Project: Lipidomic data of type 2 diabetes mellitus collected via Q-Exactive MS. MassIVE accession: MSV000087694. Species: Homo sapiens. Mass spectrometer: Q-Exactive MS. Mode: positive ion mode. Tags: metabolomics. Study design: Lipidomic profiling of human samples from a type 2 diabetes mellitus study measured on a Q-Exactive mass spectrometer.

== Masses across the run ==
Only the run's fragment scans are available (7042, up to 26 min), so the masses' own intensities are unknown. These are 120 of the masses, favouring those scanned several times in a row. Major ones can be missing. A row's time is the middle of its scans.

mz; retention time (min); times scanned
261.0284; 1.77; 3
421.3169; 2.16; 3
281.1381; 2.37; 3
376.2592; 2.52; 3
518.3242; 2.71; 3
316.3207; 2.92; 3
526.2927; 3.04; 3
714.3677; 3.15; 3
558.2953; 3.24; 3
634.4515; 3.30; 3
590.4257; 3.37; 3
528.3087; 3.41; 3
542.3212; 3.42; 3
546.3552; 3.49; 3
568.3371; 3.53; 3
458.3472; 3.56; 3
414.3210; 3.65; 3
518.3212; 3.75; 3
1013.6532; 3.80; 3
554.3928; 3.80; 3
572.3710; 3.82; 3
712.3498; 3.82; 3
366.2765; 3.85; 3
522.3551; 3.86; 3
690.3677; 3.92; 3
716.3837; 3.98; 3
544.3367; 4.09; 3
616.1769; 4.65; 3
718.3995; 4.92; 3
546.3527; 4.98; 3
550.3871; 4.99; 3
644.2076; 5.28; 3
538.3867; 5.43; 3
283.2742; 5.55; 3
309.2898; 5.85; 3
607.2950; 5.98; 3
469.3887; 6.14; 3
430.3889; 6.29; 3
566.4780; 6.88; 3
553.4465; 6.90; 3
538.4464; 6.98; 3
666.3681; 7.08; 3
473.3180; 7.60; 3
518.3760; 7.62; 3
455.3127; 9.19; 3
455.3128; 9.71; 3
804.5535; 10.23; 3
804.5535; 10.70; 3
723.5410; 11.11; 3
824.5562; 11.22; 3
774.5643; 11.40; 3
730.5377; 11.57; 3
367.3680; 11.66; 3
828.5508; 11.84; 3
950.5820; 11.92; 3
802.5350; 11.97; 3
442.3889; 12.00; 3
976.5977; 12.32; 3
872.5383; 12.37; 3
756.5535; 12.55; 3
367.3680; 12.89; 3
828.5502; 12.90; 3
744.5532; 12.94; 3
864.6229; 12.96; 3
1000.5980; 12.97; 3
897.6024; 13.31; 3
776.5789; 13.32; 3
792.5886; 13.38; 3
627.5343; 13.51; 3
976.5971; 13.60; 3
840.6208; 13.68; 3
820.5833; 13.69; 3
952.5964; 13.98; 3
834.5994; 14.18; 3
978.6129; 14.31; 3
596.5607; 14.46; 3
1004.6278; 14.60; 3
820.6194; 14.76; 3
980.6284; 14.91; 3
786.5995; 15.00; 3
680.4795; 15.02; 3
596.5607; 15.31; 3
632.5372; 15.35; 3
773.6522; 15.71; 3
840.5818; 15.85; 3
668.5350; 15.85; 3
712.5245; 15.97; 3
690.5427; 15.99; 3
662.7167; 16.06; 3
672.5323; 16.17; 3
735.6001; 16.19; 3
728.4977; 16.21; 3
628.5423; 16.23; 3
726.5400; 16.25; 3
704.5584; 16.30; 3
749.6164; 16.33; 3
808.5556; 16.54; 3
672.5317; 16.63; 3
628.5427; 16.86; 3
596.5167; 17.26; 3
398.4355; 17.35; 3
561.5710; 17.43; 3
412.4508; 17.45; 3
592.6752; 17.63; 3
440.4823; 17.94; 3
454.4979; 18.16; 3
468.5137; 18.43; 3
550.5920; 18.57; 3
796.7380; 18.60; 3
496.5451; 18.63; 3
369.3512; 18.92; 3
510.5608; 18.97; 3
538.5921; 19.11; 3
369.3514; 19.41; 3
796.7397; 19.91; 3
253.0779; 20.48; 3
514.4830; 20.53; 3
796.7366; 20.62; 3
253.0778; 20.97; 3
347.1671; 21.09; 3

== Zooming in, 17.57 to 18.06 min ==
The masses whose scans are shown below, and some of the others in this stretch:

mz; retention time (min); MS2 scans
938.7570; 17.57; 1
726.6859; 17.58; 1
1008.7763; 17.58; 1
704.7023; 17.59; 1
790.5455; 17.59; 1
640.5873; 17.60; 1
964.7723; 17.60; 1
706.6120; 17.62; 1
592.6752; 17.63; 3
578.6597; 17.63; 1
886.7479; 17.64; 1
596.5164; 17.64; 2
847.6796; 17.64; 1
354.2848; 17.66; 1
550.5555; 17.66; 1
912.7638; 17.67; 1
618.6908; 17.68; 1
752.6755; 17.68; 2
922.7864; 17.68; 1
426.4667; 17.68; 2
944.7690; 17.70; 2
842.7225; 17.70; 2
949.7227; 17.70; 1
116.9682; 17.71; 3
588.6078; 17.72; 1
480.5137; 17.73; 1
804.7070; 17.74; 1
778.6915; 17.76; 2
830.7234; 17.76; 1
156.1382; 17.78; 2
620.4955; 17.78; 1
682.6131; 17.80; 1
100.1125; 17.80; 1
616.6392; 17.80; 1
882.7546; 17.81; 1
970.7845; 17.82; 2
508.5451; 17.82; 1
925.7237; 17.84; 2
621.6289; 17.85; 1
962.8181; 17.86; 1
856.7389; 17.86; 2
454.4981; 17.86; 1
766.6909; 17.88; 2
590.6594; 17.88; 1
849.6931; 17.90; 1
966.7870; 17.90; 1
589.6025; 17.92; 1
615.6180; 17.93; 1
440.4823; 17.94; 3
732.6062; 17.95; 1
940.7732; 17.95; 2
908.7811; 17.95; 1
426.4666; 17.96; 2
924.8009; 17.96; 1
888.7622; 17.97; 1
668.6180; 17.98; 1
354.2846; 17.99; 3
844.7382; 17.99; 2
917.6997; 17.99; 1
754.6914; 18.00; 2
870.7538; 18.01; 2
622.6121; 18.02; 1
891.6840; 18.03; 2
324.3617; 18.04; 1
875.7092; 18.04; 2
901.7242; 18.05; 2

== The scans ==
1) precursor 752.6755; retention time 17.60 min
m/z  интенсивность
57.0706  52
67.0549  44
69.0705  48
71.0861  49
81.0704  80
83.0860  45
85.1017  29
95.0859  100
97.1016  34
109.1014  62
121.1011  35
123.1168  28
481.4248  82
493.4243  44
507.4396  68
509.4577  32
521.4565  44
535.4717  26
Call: [M+NH4]+ of TG 43:1, C46H86O6 (rule-based lipid annotation). Only the total of carbons and double bonds is known.
Peaks:
  57.0706 = C4H9+
  67.0549 = C5H7+
  69.0705 = C5H9+
  71.0861 = C5H11+
  81.0704 = C6H9+
  83.0860 = C6H11+
  85.1017 = C6H13+
  95.0859 = C7H11+
  97.1016 = C7H13+
  109.1014 = C8H13+
  121.1011 = C9H13+
  123.1168 = C9H15+
  481.4248 = C30H57O4+
  509.4577 = C32H61O4+
  521.4565 = C33H61O4+
  535.4717 = C34H63O4+

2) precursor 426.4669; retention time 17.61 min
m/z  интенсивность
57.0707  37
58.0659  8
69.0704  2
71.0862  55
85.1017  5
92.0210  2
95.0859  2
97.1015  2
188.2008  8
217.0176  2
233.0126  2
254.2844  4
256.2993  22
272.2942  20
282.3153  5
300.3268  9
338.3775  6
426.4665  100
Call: The ion is C28H60NO+. Estimated probability 0.98.
Peaks:
  57.0707 = C4H9+
  58.0659 = C3H8N+
  71.0862 = C5H11+
  85.1017 = C6H13+
  188.2008 = C11H26NO+
  254.2844 = C17H36N+
  282.3153 = C19H40N+
  300.3268 = C19H42NO+
  426.4665 = precursor

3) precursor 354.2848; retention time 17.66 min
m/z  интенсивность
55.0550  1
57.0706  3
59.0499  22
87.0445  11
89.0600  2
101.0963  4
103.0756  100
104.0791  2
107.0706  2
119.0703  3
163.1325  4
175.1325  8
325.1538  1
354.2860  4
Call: Ion C17H40NO6+, likely [M+NH4]+ of C17H36O6; structure open. Estimated probability 0.95.
Structure candidates for C17H36O6 [M+NH4]+, most likely first:
  CCCCOCCOCCOCOCCOCCOCCCC 0.42
  other 0.58
Peaks:
  59.0499 = C3H7O+
  87.0445 = C4H7O2+
  103.0756 = C5H11O2+
  175.1325 = C9H19O3+
  354.2860 = precursor

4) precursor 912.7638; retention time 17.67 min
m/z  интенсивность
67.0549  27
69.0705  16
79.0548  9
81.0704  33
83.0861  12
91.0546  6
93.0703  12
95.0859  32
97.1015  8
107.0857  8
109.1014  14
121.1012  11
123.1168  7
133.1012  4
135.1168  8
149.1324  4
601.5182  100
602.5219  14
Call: The ion is C57H102NO7+. Estimated probability 0.97.
Peaks:
  67.0549 = C5H7+
  69.0705 = C5H9+
  79.0548 = C6H7+
  81.0704 = C6H9+
  83.0861 = C6H11+
  91.0546 = C7H7+
  93.0703 = C7H9+
  95.0859 = C7H11+
  97.1015 = C7H13+
  107.0857 = C8H11+
  109.1014 = C8H13+
  121.1012 = C9H13+
  123.1168 = C9H15+
  133.1012 = C10H13+
  135.1168 = C10H15+
  149.1324 = C11H17+

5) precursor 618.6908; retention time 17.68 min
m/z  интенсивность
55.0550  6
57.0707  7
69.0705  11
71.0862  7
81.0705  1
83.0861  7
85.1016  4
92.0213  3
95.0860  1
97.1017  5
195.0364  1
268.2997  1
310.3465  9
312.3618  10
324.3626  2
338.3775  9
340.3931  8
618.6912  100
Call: Best ion formula, uncertain: C43H88N+. This scan alone may not settle the call. Estimated probability 0.83.
Peaks:
  55.0550 = C4H7+
  57.0707 = C4H9+
  69.0705 = C5H9+
  71.0862 = C5H11+
  81.0705 = C6H9+
  83.0861 = C6H11+
  85.1016 = C6H13+
  95.0860 = C7H11+
  97.1017 = C7H13+
  268.2997 = C18H38N+
  310.3465 = C21H44N+
  324.3626 = C22H46N+
  618.6912 = precursor

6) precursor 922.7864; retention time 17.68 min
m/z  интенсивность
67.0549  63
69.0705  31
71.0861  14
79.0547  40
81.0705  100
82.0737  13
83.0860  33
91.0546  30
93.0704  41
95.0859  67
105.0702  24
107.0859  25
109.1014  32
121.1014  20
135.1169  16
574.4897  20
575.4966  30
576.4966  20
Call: Ion C59H104NO6+, likely [M+NH4]+ of C59H100O6; structure open. Estimated probability 0.72.
Peaks:
  67.0549 = C5H7+
  69.0705 = C5H9+
  71.0861 = C5H11+
  79.0547 = C6H7+
  81.0705 = C6H9+
  83.0860 = C6H11+
  91.0546 = C7H7+
  93.0704 = C7H9+
  95.0859 = C7H11+
  105.0702 = C8H9+
  107.0859 = C8H11+
  109.1014 = C8H13+
  121.1014 = C9H13+
  135.1169 = C10H15+

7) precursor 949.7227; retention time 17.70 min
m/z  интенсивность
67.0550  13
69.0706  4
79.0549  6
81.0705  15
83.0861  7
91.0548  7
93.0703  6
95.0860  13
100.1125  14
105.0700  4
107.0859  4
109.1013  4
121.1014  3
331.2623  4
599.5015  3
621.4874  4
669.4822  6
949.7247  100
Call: Comes out with scan 6, and together they fit one molecule, C59H100O6, as [M+NH4]+ there and [M+2Na-H]+ here. Going by this scan only: Ion C61H98NaO6+, likely [M+Na]+ of C61H98O6; structure open. Estimated probability 0.87.
Peaks:
  67.0550 = C5H7+
  69.0706 = C5H9+
  79.0549 = C6H7+
  81.0705 = C6H9+
  83.0861 = C6H11+
  91.0548 = C7H7+
  93.0703 = C7H9+
  95.0860 = C7H11+
  105.0700 = C8H9+
  107.0859 = C8H11+
  109.1013 = C8H13+
  121.1014 = C9H13+
  331.2623 = C20H36NaO2+
  599.5015 = C37H68NaO4+
  949.7247 = precursor

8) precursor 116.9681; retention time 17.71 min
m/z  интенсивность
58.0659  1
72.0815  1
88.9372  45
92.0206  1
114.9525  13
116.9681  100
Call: Likely inorganic or metal-containing ion. Estimated probability 0.80.

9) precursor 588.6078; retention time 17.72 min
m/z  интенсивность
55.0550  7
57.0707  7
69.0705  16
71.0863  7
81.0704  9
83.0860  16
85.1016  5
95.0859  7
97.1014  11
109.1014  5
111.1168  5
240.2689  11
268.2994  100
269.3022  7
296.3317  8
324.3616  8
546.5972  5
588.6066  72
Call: Ion C40H78NO+, likely [M+H]+ of C40H77NO; structure open.

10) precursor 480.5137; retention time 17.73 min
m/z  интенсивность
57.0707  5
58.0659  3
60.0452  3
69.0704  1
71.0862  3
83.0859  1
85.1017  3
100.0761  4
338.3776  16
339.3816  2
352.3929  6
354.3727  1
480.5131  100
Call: The ion is C32H66NO+.

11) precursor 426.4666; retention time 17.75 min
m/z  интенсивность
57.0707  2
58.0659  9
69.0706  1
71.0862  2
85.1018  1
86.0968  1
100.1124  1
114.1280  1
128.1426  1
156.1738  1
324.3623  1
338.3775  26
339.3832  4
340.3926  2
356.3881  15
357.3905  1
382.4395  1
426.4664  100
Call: The ion is C28H60NO+.

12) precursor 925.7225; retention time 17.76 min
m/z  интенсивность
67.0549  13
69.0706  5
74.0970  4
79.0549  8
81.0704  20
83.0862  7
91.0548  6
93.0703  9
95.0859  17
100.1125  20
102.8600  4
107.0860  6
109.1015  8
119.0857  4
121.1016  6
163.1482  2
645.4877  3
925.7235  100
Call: Ion C59H98NaO6+, likely [M+Na]+ of C59H98O6; structure open. Estimated probability 0.92. Likely class: Glycerolipids.
Peaks:
  67.0549 = C5H7+
  69.0706 = C5H9+
  79.0549 = C6H7+
  81.0704 = C6H9+
  83.0862 = C6H11+
  91.0548 = C7H7+
  93.0703 = C7H9+
  95.0859 = C7H11+
  107.0860 = C8H11+
  109.1015 = C8H13+
  119.0857 = C9H11+
  121.1016 = C9H13+
  163.1482 = C12H19+
  925.7235 = precursor

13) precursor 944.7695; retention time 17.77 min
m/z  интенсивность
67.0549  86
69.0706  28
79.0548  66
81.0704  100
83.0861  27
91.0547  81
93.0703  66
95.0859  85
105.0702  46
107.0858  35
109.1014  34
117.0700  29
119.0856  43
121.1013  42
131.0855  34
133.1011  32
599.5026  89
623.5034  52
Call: [M+NH4]+ of TG 58:10, C61H98O6 (rule-based lipid annotation). Sum composition; the individual chains are not resolved.
Peaks:
  67.0549 = C5H7+
  69.0706 = C5H9+
  79.0548 = C6H7+
  81.0704 = C6H9+
  83.0861 = C6H11+
  91.0547 = C7H7+
  93.0703 = C7H9+
  95.0859 = C7H11+
  105.0702 = C8H9+
  107.0858 = C8H11+
  109.1014 = C8H13+
  117.0700 = C9H9+
  119.0856 = C9H11+
  121.1013 = C9H13+
  131.0855 = C10H11+
  133.1011 = C10H13+
  623.5034 = C41H67O4+

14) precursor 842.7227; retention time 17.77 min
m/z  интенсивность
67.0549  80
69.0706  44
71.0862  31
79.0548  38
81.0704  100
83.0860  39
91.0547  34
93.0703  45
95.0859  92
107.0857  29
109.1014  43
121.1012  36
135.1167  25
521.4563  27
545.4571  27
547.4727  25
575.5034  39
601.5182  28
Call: Lipid: TG 50:5 (C53H92O6, [M+NH4]+).
Peaks:
  67.0549 = C5H7+
  69.0706 = C5H9+
  71.0862 = C5H11+
  79.0548 = C6H7+
  81.0704 = C6H9+
  83.0860 = C6H11+
  91.0547 = C7H7+
  93.0703 = C7H9+
  95.0859 = C7H11+
  107.0857 = C8H11+
  109.1014 = C8H13+
  121.1012 = C9H13+
  135.1167 = C10H15+
  521.4563 = C33H61O4+
  545.4571 = C35H61O4+
  547.4727 = C35H63O4+
  575.5034 = C37H67O4+

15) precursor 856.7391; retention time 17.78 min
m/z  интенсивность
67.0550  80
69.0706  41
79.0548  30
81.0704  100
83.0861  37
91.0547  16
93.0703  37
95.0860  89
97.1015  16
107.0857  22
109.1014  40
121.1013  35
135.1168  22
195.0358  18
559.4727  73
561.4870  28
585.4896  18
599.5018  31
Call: Lipid: TG 51:5 (C54H94O6, [M+NH4]+).
Peaks:
  67.0550 = C5H7+
  69.0706 = C5H9+
  79.0548 = C6H7+
  81.0704 = C6H9+
  83.0861 = C6H11+
  91.0547 = C7H7+
  93.0703 = C7H9+
  95.0860 = C7H11+
  97.1015 = C7H13+
  107.0857 = C8H11+
  109.1014 = C8H13+
  121.1013 = C9H13+
  135.1168 = C10H15+
  559.4727 = C36H63O4+
  585.4896 = C38H65O4+

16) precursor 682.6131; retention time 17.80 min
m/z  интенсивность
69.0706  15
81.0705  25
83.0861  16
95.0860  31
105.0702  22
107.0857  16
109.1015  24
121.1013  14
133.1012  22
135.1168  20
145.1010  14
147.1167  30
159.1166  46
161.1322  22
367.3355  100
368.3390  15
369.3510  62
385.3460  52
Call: The ion is C45H80NO3+. This scan alone may not settle the call. Estimated probability 0.96.
Peaks:
  69.0706 = C5H9+
  81.0705 = C6H9+
  83.0861 = C6H11+
  95.0860 = C7H11+
  105.0702 = C8H9+
  107.0857 = C8H11+
  109.1015 = C8H13+
  121.1013 = C9H13+
  133.1012 = C10H13+
  135.1168 = C10H15+
  145.1010 = C11H13+
  147.1167 = C11H15+
  159.1166 = C12H15+
  161.1322 = C12H17+

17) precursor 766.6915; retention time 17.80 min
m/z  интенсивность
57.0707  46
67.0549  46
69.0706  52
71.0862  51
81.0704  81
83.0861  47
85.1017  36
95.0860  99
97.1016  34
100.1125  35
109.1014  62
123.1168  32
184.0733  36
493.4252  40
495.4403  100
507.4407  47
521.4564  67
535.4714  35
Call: Level 4: C47H92NO6+.
Peaks:
  57.0707 = C4H9+
  67.0549 = C5H7+
  69.0706 = C5H9+
  71.0862 = C5H11+
  81.0704 = C6H9+
  83.0861 = C6H11+
  85.1017 = C6H13+
  95.0860 = C7H11+
  97.1016 = C7H13+
  100.1125 = C6H14N+
  109.1014 = C8H13+
  123.1168 = C9H15+
  493.4252 = C31H57O4+
  495.4403 = C31H59O4+
  507.4407 = C32H59O4+
  521.4564 = C33H61O4+

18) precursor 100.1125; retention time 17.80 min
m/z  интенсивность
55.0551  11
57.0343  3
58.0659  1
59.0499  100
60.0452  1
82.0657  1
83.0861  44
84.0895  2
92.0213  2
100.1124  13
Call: The ion is C6H14N+. Some main peaks are unassigned, so the spectrum may be mixed.

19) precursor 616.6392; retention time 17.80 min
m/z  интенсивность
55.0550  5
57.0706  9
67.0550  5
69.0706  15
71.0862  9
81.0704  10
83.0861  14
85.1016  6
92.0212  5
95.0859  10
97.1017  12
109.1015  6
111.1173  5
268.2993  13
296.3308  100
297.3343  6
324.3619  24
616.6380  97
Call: Fragments with one fitting formula: 111.1173 C8H15+, 109.1015 C8H13+, 97.1017 C7H13+, 95.0859 C7H11+, 85.1016 C6H13+, 83.0861 C6H11+, 81.0704 C6H9+, 71.0862 C5H11+, 69.0706 C5H9+.

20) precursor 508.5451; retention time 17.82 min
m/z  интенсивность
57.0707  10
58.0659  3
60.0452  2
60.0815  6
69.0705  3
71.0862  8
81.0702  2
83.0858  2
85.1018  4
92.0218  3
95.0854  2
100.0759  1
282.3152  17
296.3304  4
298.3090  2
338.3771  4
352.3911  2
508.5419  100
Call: Fragments with one fitting formula: 100.0759 C5H10NO+, 95.0854 C7H11+, 85.1018 C6H13+, 83.0858 C6H11+, 81.0702 C6H9+, 71.0862 C5H11+, 69.0705 C5H9+.

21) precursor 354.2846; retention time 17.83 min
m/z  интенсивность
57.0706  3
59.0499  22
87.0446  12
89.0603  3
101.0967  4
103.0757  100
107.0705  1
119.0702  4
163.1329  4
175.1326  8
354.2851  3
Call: Ion C17H40NO6+, likely [M+NH4]+ of C17H36O6; structure open. Estimated probability 0.95.
Structure candidates for C17H36O6 [M+NH4]+, most likely first:
  CCCCOCCOCCOCOCCOCCOCCCC 0.42
  other 0.58
Peaks:
  59.0499 = C3H7O+
  87.0446 = C4H7O2+
  103.0757 = C5H11O2+
  175.1326 = C9H19O3+
  354.2851 = precursor

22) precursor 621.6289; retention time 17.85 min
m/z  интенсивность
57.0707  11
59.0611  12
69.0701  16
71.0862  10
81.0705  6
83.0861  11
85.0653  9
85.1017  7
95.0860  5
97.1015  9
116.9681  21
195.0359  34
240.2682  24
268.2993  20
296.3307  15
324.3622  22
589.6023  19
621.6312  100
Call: Fragments with one fitting formula: 97.1015 C7H13+, 95.0860 C7H11+, 85.1017 C6H13+, 85.0653 C5H9O+, 83.0861 C6H11+, 81.0705 C6H9+, 71.0862 C5H11+, 69.0701 C5H9+.

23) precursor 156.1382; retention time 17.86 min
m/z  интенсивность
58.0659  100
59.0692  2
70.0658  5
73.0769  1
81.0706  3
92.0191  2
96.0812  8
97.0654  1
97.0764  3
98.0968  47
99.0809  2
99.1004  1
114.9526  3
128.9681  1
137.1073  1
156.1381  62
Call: Tentatively Triacetonamine, CC1(C)CC(=O)CC(C)(C)N1 (C9H17NO, [M+H]+). Estimated probability 0.66.
Structure candidates for C9H17NO [M+H]+, most likely first:
  Triacetonamine, CC1(C)CC(=O)CC(C)(C)N1 0.66
  other 0.34
Peaks:
  58.0659 = C3H8N+
  70.0658 = C4H8N+
  96.0812 = C6H10N+
  98.0968 = C6H12N+
  156.1381 = precursor

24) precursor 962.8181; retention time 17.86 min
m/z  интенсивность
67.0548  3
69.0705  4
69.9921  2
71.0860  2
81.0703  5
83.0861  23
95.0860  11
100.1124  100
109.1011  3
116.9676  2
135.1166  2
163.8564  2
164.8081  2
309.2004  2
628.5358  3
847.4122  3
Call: Best ion formula, uncertain: C62H108NO6+. Estimated probability 0.58.
Peaks:
  81.0703 = C6H9+
  83.0861 = C6H11+
  95.0860 = C7H11+

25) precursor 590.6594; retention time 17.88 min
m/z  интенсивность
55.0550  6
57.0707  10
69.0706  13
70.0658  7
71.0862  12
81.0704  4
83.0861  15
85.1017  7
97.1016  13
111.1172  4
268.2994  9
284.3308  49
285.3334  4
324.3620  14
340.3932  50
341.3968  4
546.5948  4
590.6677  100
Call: Fragments with one fitting formula: 111.1172 C8H15+, 97.1016 C7H13+, 85.1017 C6H13+, 83.0861 C6H11+, 81.0704 C6H9+, 71.0862 C5H11+, 70.0658 C4H8N+, 69.0706 C5H9+.

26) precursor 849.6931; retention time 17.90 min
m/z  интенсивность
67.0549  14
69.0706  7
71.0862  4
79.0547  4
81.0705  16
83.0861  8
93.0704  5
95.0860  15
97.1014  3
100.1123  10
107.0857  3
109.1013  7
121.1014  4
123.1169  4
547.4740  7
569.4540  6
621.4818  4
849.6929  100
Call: Best ion formula, uncertain: C53H94NaO6+.
Peaks:
  67.0549 = C5H7+
  69.0706 = C5H9+
  71.0862 = C5H11+
  79.0547 = C6H7+
  81.0705 = C6H9+
  83.0861 = C6H11+
  93.0704 = C7H9+
  95.0860 = C7H11+
  97.1014 = C7H13+
  107.0857 = C8H11+
  109.1013 = C8H13+
  121.1014 = C9H13+
  123.1169 = C9H15+
  547.4740 = C35H63O4+
  569.4540 = C35H62NaO4+
  849.6929 = precursor

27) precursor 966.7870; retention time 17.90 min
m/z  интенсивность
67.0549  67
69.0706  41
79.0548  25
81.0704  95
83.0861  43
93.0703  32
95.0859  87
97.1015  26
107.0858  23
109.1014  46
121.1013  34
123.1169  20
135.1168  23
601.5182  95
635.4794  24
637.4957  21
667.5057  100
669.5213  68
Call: Fragments with one fitting formula: 135.1168 C10H15+, 123.1169 C9H15+, 121.1013 C9H13+, 109.1014 C8H13+, 107.0858 C8H11+, 97.1015 C7H13+, 95.0859 C7H11+, 93.0703 C7H9+, 83.0861 C6H11+, 81.0704 C6H9+, 79.0548 C6H7+, 69.0706 C5H9+, 67.0549 C5H7+. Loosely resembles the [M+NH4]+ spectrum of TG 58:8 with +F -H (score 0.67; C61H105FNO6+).

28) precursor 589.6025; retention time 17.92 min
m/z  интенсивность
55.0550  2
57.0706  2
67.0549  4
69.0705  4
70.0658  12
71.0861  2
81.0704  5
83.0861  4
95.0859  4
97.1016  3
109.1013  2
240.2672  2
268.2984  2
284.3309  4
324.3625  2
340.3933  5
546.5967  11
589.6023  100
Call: Best ion formula, uncertain: C39H77N2O+. Estimated probability 0.53.
Peaks:
  55.0550 = C4H7+
  57.0706 = C4H9+
  67.0549 = C5H7+
  69.0705 = C5H9+
  70.0658 = C4H8N+
  71.0861 = C5H11+
  81.0704 = C6H9+
  83.0861 = C6H11+
  95.0859 = C7H11+
  97.1016 = C7H13+
  109.1013 = C8H13+
  324.3625 = C22H46N+
  546.5967 = C38H76N+
  589.6023 = precursor

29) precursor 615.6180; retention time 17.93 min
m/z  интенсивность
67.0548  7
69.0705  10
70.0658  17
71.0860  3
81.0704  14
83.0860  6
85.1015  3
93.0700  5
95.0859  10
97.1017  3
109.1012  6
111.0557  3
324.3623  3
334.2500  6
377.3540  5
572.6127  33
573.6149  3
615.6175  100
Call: Neutral losses: HNCO to 572.6127. Fragments with one fitting formula: 111.0557 C5H7N2O+, 109.1012 C8H13+, 97.1017 C7H13+, 95.0859 C7H11+, 93.0700 C7H9+, 85.1015 C6H13+, 83.0860 C6H11+, 81.0704 C6H9+, 71.0860 C5H11+, 70.0658 C4H8N+, 69.0705 C5H9+, 67.0548 C5H7+. Tentative formulas, best first: C41H79N2O+, score 0.41.

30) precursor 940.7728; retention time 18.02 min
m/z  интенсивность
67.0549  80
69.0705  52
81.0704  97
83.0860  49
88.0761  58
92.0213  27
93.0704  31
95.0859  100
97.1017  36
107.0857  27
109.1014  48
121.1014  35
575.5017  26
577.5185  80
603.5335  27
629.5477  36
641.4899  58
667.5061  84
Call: Fragments with one fitting formula: 121.1014 C9H13+, 109.1014 C8H13+, 107.0857 C8H11+, 97.1017 C7H13+, 95.0859 C7H11+, 93.0704 C7H9+, 88.0761 C4H10NO+, 83.0860 C6H11+, 81.0704 C6H9+, 69.0705 C5H9+, 67.0549 C5H7+. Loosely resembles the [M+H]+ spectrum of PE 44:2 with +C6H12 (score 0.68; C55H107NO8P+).

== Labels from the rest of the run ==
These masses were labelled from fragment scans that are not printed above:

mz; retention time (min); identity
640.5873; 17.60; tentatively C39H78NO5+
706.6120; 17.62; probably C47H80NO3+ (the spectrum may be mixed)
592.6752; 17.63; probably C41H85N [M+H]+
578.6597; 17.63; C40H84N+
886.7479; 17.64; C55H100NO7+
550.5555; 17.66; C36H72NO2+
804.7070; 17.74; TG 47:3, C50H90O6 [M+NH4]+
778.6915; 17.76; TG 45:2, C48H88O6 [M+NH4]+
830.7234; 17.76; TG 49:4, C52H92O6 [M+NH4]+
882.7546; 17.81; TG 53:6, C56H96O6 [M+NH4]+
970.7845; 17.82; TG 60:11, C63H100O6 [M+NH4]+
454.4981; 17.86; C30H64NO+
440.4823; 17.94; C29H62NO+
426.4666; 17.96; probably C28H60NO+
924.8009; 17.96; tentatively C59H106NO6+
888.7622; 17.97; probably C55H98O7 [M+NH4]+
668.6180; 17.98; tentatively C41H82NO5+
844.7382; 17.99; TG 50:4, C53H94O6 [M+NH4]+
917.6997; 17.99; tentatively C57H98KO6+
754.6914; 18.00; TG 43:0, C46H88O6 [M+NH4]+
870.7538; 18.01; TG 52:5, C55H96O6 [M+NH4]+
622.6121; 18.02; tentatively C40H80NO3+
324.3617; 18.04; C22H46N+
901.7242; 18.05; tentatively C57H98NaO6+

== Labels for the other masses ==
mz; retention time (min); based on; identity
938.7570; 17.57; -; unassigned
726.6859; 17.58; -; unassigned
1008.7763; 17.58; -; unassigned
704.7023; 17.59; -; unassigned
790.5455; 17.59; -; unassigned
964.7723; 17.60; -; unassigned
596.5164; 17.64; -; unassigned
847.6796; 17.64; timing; probably [M+Na]+ of the molecule that gives 842.7225 (TG 50:5)
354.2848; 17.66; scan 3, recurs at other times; probably C17H36O6 [M+NH4]+ (perhaps background, or a peak's tail)
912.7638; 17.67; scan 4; C57H102NO7+
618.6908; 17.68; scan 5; tentatively C43H88N+
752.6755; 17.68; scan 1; TG 43:1, C46H86O6 [M+NH4]+
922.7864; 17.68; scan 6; probably C59H100O6 [M+NH4]+
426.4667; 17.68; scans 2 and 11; C28H60NO+
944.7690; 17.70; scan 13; TG 58:10, C61H98O6 [M+NH4]+
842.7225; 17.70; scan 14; TG 50:5, C53H92O6 [M+NH4]+
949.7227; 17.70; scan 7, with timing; probably [M+Na]+ of the molecule that gives 944.7690 (TG 58:10)
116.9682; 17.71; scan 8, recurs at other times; probably an inorganic or metal-containing ion (perhaps background, or a peak's tail)
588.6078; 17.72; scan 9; probably C40H77NO [M+H]+
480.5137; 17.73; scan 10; probably C32H66NO+
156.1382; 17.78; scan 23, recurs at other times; tentatively Triacetonamine, C9H17NO [M+H]+, usually a lab contaminant (perhaps background, or a peak's tail)
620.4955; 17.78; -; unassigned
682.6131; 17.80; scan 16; probably C45H80NO3+
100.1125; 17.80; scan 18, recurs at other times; probably C6H14N+ (the spectrum may be mixed) (perhaps background, or a peak's tail)
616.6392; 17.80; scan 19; unassigned
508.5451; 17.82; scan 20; unassigned
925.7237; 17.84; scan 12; probably C59H98O6 [M+Na]+
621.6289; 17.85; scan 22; unassigned
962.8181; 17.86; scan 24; tentatively C62H108NO6+
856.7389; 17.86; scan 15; TG 51:5, C54H94O6 [M+NH4]+
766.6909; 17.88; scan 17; C47H92NO6+
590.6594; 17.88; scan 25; unassigned
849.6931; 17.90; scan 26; tentatively C53H94NaO6+
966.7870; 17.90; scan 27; unassigned
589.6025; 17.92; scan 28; tentatively C39H77N2O+
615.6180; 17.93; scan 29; unassigned
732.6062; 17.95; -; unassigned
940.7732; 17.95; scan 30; unassigned
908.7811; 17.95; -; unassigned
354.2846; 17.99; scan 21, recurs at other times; probably C17H36O6 [M+NH4]+ (perhaps background, or a peak's tail)
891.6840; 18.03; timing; probably [M+K]+ of the molecule that gives 870.7538 (TG 52:5)
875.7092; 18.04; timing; probably [M+Na]+ of the molecule that gives 870.7538 (TG 52:5)

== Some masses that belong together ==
- At 17.70 min, 2 masses probably come from one molecule, TG 58:10 (C61H98O6): 944.7690 [M+NH4]+ and 949.7227 [M+Na]+.
- At 17.70 min, 2 masses probably come from one molecule, TG 50:5 (C53H92O6): 842.7225 [M+NH4]+ and 847.6796 [M+Na]+.
- At 18.01 min, 3 masses probably come from one molecule, TG 52:5 (C55H96O6): 870.7538 [M+NH4]+, 875.7092 [M+Na]+ and 891.6840 [M+K]+.